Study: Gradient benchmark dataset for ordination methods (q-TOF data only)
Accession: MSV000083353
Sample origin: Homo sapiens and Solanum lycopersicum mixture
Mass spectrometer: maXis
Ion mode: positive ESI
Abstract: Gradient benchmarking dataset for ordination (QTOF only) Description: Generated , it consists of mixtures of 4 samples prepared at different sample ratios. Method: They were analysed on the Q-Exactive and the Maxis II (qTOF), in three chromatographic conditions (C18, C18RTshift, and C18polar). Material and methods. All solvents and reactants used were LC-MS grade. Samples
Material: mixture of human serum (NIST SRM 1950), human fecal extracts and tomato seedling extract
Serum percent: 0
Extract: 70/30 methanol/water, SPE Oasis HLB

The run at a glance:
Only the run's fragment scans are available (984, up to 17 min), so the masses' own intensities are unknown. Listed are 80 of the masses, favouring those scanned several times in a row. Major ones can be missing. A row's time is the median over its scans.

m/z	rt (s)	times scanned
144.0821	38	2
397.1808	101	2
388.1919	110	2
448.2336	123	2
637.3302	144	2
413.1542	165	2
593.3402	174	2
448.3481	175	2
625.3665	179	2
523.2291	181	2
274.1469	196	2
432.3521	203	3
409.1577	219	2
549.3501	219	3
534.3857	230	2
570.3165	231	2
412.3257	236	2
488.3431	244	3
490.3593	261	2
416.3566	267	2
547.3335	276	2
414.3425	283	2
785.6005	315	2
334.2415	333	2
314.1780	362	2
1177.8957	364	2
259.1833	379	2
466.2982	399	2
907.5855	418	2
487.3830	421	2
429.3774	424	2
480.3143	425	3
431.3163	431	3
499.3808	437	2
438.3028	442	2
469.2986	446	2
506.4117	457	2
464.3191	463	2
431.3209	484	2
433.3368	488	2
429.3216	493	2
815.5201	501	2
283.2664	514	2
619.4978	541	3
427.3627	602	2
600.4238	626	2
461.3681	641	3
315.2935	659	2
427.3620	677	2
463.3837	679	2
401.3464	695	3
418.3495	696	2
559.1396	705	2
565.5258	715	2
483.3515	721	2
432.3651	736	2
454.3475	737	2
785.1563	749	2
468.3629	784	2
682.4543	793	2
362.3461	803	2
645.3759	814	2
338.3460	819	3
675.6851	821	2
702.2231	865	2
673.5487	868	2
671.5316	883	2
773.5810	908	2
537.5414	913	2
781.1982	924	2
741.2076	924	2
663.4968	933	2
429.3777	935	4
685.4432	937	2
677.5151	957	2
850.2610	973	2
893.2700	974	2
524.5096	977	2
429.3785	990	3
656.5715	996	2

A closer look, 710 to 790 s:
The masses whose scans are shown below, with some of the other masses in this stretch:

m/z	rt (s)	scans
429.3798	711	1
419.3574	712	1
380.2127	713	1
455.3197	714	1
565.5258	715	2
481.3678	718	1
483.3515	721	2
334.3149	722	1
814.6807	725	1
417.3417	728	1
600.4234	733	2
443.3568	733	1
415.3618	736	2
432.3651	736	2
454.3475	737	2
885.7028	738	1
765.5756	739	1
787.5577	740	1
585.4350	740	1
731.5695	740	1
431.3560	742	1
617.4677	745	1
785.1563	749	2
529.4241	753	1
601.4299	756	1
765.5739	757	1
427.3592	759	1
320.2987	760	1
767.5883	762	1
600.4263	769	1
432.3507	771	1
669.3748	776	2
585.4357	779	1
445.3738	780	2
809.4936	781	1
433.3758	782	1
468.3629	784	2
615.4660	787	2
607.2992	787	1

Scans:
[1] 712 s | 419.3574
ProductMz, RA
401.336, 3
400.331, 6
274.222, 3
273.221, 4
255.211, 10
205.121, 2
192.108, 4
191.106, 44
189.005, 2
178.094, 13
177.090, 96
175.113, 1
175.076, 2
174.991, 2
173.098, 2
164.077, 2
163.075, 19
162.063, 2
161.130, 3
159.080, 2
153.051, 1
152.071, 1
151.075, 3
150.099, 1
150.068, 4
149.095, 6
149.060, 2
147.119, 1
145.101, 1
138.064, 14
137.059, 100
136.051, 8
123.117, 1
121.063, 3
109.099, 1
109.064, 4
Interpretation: Fragments: 191.106 C12H15O2+, 177.090 C11H13O2+, 137.059 C8H9O2+. [M+H]+ of C27H46O3; a weak lead is Cc1cc(O)cc2c1OC(C)(CCCC(C)CCCC(C)CCCC(C)CO)CC2 or something close to it.
Ranked candidates for C27H46O3 [M+H]+: Cc1cc(O)cc2c1OC(C)(CCCC(C)CCCC(C)CCCC(C)CO)CC2 0.49; none of these 0.51

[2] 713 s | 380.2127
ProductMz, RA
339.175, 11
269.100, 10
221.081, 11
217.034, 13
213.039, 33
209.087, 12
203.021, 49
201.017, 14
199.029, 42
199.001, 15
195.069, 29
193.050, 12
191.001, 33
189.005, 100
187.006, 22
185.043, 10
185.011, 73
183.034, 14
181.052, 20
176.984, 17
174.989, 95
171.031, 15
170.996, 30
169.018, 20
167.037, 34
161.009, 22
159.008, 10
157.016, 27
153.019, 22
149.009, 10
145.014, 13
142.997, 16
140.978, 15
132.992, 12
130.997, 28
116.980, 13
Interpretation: Likely metal adduct ion.

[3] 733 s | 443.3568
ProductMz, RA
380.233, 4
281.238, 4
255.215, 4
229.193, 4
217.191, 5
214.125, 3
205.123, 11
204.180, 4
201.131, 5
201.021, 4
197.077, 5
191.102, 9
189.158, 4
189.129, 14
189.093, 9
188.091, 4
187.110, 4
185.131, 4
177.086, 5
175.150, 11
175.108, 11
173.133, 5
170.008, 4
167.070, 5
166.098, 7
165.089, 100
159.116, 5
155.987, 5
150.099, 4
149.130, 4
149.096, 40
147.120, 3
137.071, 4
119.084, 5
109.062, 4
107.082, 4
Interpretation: Tentative composition C29H47O3+. This scan alone may not settle the call.

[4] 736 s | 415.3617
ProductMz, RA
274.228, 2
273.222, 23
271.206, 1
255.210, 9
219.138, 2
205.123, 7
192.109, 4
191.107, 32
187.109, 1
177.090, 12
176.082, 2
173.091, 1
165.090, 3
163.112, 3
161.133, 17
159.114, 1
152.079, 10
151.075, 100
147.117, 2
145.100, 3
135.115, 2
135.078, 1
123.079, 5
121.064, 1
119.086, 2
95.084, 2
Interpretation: Tentative composition C28H47O2+.
Ranked candidates for C28H46O2 [M+H]+: CC(C)=CCCC(C)CCCC(C)CCCC1(C)CCc2cc(O)c(C)c(C)c2O1 0.24; CC(C)=CCCC(C)CCCC(C)CCCC1(C)CCc2c(C)c(O)cc(C)c2O1 0.13; none of these 0.63

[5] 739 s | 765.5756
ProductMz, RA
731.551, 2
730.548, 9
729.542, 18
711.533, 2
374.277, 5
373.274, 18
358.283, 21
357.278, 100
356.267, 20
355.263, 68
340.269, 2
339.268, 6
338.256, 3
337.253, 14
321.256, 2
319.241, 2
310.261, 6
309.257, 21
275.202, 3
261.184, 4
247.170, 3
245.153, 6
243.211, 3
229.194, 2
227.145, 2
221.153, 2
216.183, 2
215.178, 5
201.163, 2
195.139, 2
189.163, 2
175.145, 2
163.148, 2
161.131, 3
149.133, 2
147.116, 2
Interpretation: Assigned ions: 373.274 C24H37O3+, 357.278 C24H37O2+, 355.263 C24H35O2+, 309.257 C23H33+. Tentative composition C48H77O7+.
Ranked candidates for C48H76O7 [M+H]+: CC(CCC(=O)OC1CCC2(C)C(CCC3C2CC(O)C2(C)C(C(C)CCC(=O)O)CCC32)C1)C1CCC2C3CCC4CC(O)CCC4(C)C3CC(=O)C12C 0.15; none of these 0.85

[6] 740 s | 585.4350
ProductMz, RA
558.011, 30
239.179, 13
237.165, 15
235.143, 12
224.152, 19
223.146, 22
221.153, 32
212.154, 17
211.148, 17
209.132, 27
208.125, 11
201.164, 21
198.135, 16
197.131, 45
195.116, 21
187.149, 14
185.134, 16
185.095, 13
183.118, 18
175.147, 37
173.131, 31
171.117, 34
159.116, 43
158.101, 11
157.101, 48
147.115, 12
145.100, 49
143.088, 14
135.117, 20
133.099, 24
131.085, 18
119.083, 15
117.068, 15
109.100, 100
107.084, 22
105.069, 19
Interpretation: Assigned product ions: 197.131 C15H17+, 175.147 C13H19+, 159.116 C12H15+, 157.101 C12H13+, 145.100 C11H13+, 109.100 C8H13+. Ion C40H57O3+, likely [M+H]+ of C40H56O3; structure open.
Ranked candidates for C40H56O3 [M+H]+: Antheraxanthin, CC(C=CC=C(C)C=CC1=C(C)CC(O)CC1(C)C)=CC=CC=C(C)C=CC=C(C)C=CC12OC1(C)CC(O)CC2(C)C 0.24; capsanthin, CC(C=CC=C(C)C=CC(=O)C1(C)CC(O)CC1(C)C)=CC=CC=C(C)C=CC=C(C)C=CC1=C(C)CC(O)CC1(C)C 0.21; CC(=O)CCCC(C)(C)C(=O)C=CC(C)=CC=CC(C)=CC=CC=C(C)C=CC=C(C)C=CC12OC1(C)CCCC2(C)C 0.04; none of these 0.51

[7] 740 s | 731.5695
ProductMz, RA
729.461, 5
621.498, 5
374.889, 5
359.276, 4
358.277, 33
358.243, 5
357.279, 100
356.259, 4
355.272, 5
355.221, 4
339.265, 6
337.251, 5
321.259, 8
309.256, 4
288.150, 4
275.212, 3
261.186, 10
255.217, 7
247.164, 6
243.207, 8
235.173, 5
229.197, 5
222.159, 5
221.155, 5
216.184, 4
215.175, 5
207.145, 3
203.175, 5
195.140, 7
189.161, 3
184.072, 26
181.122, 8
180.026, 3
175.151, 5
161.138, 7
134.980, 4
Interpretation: Tentative composition C48H75O5+. This scan alone may not settle the call.
Ranked candidates for C48H74O5 [M+H]+: CCC=CCC=CCC=CCC=CCC=CCC=CCCCCC(=O)OC1CCC2(C)C(CCC3C2CC(O)C2(C)C(C(C)CCC(=O)O)CCC32)C1 0.31; none of these 0.69

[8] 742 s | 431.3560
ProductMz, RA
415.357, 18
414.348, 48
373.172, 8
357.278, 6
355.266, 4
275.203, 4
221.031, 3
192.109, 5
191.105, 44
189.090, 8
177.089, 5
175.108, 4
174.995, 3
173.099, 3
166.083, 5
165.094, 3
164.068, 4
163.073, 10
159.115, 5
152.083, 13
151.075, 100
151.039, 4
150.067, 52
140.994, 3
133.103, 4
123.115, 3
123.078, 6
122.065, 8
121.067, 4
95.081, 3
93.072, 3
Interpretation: Tentative composition C28H47O3+. This scan alone may not settle the call.

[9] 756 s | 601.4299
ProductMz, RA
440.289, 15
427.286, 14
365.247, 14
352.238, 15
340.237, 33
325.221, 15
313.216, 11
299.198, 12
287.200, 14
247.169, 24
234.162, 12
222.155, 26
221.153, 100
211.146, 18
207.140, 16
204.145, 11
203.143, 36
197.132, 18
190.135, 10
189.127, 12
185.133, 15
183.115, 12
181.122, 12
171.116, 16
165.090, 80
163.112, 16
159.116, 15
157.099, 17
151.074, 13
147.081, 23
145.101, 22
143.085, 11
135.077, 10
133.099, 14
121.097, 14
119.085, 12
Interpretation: Assigned ions: 247.169 C16H23O2+, 221.153 C14H21O2+, 203.143 C14H19O+, 165.090 C10H13O2+. Tentative composition C40H57O4+.

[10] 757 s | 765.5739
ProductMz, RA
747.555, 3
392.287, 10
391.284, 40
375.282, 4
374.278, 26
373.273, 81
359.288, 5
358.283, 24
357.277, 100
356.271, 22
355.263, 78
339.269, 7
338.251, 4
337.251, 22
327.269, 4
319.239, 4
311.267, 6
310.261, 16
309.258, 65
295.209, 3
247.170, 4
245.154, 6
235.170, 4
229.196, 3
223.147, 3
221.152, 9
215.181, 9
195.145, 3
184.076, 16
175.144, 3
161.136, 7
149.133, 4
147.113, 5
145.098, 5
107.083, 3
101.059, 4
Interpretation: Fragments: 373.273 C24H37O3+, 357.277 C24H37O2+, 355.263 C24H35O2+, 309.258 C23H33+. Tentative composition C48H77O7+.

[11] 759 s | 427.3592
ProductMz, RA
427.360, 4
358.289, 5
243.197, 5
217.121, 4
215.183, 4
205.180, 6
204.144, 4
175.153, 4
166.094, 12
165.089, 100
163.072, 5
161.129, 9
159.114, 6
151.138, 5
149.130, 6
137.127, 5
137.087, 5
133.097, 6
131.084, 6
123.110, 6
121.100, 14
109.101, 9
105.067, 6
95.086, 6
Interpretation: Tentative composition C29H47O2+. This scan alone may not settle the call.
Ranked candidates for C29H46O2 [M+H]+: CC(C)=CCCC(C)=CCCC(C)CCCC1(C)CCc2c(C)c(O)c(C)c(C)c2O1 0.10; C=CC(C(C)CCC=C(C)CCCC(C)C)C1(C)CCc2c(C)c(O)c(C)c(C)c2O1 0.03; CC(C)=CCCC(C)CCCC(C)=CCCC1(C)CCc2c(C)c(O)c(C)c(C)c2O1 (in silico) 0.03; none of these 0.84

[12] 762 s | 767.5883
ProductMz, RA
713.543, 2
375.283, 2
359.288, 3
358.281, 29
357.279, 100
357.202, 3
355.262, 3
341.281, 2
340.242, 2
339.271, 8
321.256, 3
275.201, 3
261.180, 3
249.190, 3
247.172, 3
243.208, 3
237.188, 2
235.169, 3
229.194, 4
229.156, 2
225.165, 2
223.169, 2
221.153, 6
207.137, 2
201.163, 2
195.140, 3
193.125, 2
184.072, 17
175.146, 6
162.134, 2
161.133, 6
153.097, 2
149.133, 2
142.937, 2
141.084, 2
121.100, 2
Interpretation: Tentative composition C48H79O7+. This scan alone may not settle the call.
Ranked candidates for C48H78O7 [M+H]+: CC(CCC(=O)OC1CCC2(C)C(C1)CC(O)C1C2CCC2(C)C(C(C)CCC(=O)O)CCC12)C1CCC2C3C(O)CC4CC(O)CCC4(C)C3CCC12C 0.07; CC(CCC(=O)OC1CCC2(C)C(CCC3C2CC(O)C2(C)C(C(C)CCC(=O)O)CCC32)C1)C1CCC2C3CCC4CC(O)CCC4(C)C3CC(O)C12C 0.05; none of these 0.88

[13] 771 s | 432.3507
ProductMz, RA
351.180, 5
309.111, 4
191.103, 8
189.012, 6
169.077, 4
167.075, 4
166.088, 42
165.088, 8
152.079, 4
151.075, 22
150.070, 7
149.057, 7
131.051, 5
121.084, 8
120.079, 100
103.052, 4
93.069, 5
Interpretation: Assigned ions: 166.088 C9H12NO2+, 151.075 C9H11O2+, 120.079 C8H10N+. [M+H]+ of C27H45NO3; a weak lead is N-Stearoyl phenylalanine, CCCCCCCCCCCCCCCCCC(=O)NC(Cc1ccccc1)C(=O)O or something close to it.

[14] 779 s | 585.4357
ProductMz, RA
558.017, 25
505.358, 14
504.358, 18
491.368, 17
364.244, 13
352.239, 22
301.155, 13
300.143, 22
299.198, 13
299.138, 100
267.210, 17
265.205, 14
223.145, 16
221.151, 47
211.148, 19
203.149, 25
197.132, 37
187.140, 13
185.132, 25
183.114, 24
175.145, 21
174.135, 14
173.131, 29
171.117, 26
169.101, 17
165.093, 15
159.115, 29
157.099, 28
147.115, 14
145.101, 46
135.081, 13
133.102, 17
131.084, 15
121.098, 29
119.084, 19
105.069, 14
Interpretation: Assigned product ions: 197.132 C15H17+, 173.131 C13H17+, 159.115 C12H15+, 145.101 C11H13+. Tentative composition C40H57O3+.
Ranked candidates for C40H56O3 [M+H]+: capsanthin, CC(C=CC=C(C)C=CC(=O)C1(C)CC(O)CC1(C)C)=CC=CC=C(C)C=CC=C(C)C=CC1=C(C)CC(O)CC1(C)C 0.27; Antheraxanthin, CC(C=CC=C(C)C=CC1=C(C)CC(O)CC1(C)C)=CC=CC=C(C)C=CC=C(C)C=CC12OC1(C)CC(O)CC2(C)C 0.07; Lutein 5,6-epoxide, CC(C=CC=C(C)C=CC1C(C)=CC(O)CC1(C)C)=CC=CC=C(C)C=CC=C(C)C=CC12OC1(C)CC(O)CC2(C)C 0.03; none of these 0.63

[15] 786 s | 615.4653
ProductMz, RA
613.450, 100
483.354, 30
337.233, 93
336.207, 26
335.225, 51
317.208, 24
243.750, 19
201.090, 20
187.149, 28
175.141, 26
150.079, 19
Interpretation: Tentative composition C36H64NaO6+. This scan alone may not settle the call.

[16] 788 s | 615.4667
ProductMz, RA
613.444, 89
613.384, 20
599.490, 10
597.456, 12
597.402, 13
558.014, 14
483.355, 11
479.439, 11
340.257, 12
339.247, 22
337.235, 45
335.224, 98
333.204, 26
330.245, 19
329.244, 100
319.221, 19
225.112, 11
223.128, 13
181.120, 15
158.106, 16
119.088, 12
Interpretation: Tentative composition C36H64NaO6+. This scan alone may not settle the call.

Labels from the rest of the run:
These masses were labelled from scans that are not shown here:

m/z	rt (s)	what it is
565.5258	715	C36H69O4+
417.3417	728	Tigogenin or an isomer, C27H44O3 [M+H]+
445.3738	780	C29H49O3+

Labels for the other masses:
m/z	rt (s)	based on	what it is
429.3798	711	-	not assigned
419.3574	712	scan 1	tentatively Cc1cc(O)cc2c1OC(C)(CCCC(C)CCCC(C)CCCC(C)CO)CC2 or an isomer, C27H46O3 [M+H]+
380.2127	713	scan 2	probably a metal adduct ion
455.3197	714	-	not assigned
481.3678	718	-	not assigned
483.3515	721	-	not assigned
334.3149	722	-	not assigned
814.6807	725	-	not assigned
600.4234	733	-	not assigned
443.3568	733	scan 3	tentatively C29H47O3+
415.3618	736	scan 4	tentatively C28H47O2+
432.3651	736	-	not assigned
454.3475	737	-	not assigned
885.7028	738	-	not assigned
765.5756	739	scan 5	tentatively C48H77O7+
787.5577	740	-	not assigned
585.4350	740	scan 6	probably C40H56O3 [M+H]+
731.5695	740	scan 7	tentatively C48H75O5+
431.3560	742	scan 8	tentatively C28H47O3+
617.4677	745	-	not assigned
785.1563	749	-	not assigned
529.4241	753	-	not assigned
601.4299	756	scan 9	tentatively C40H57O4+
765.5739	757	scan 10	tentatively C48H77O7+
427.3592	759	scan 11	tentatively C29H47O2+
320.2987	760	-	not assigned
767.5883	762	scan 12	tentatively C48H79O7+
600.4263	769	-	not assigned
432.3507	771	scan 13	tentatively N-Stearoyl phenylalanine or an isomer, C27H45NO3 [M+H]+
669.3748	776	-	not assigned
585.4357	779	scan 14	tentatively C40H57O3+
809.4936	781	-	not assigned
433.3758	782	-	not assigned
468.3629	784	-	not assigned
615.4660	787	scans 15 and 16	tentatively C36H64NaO6+
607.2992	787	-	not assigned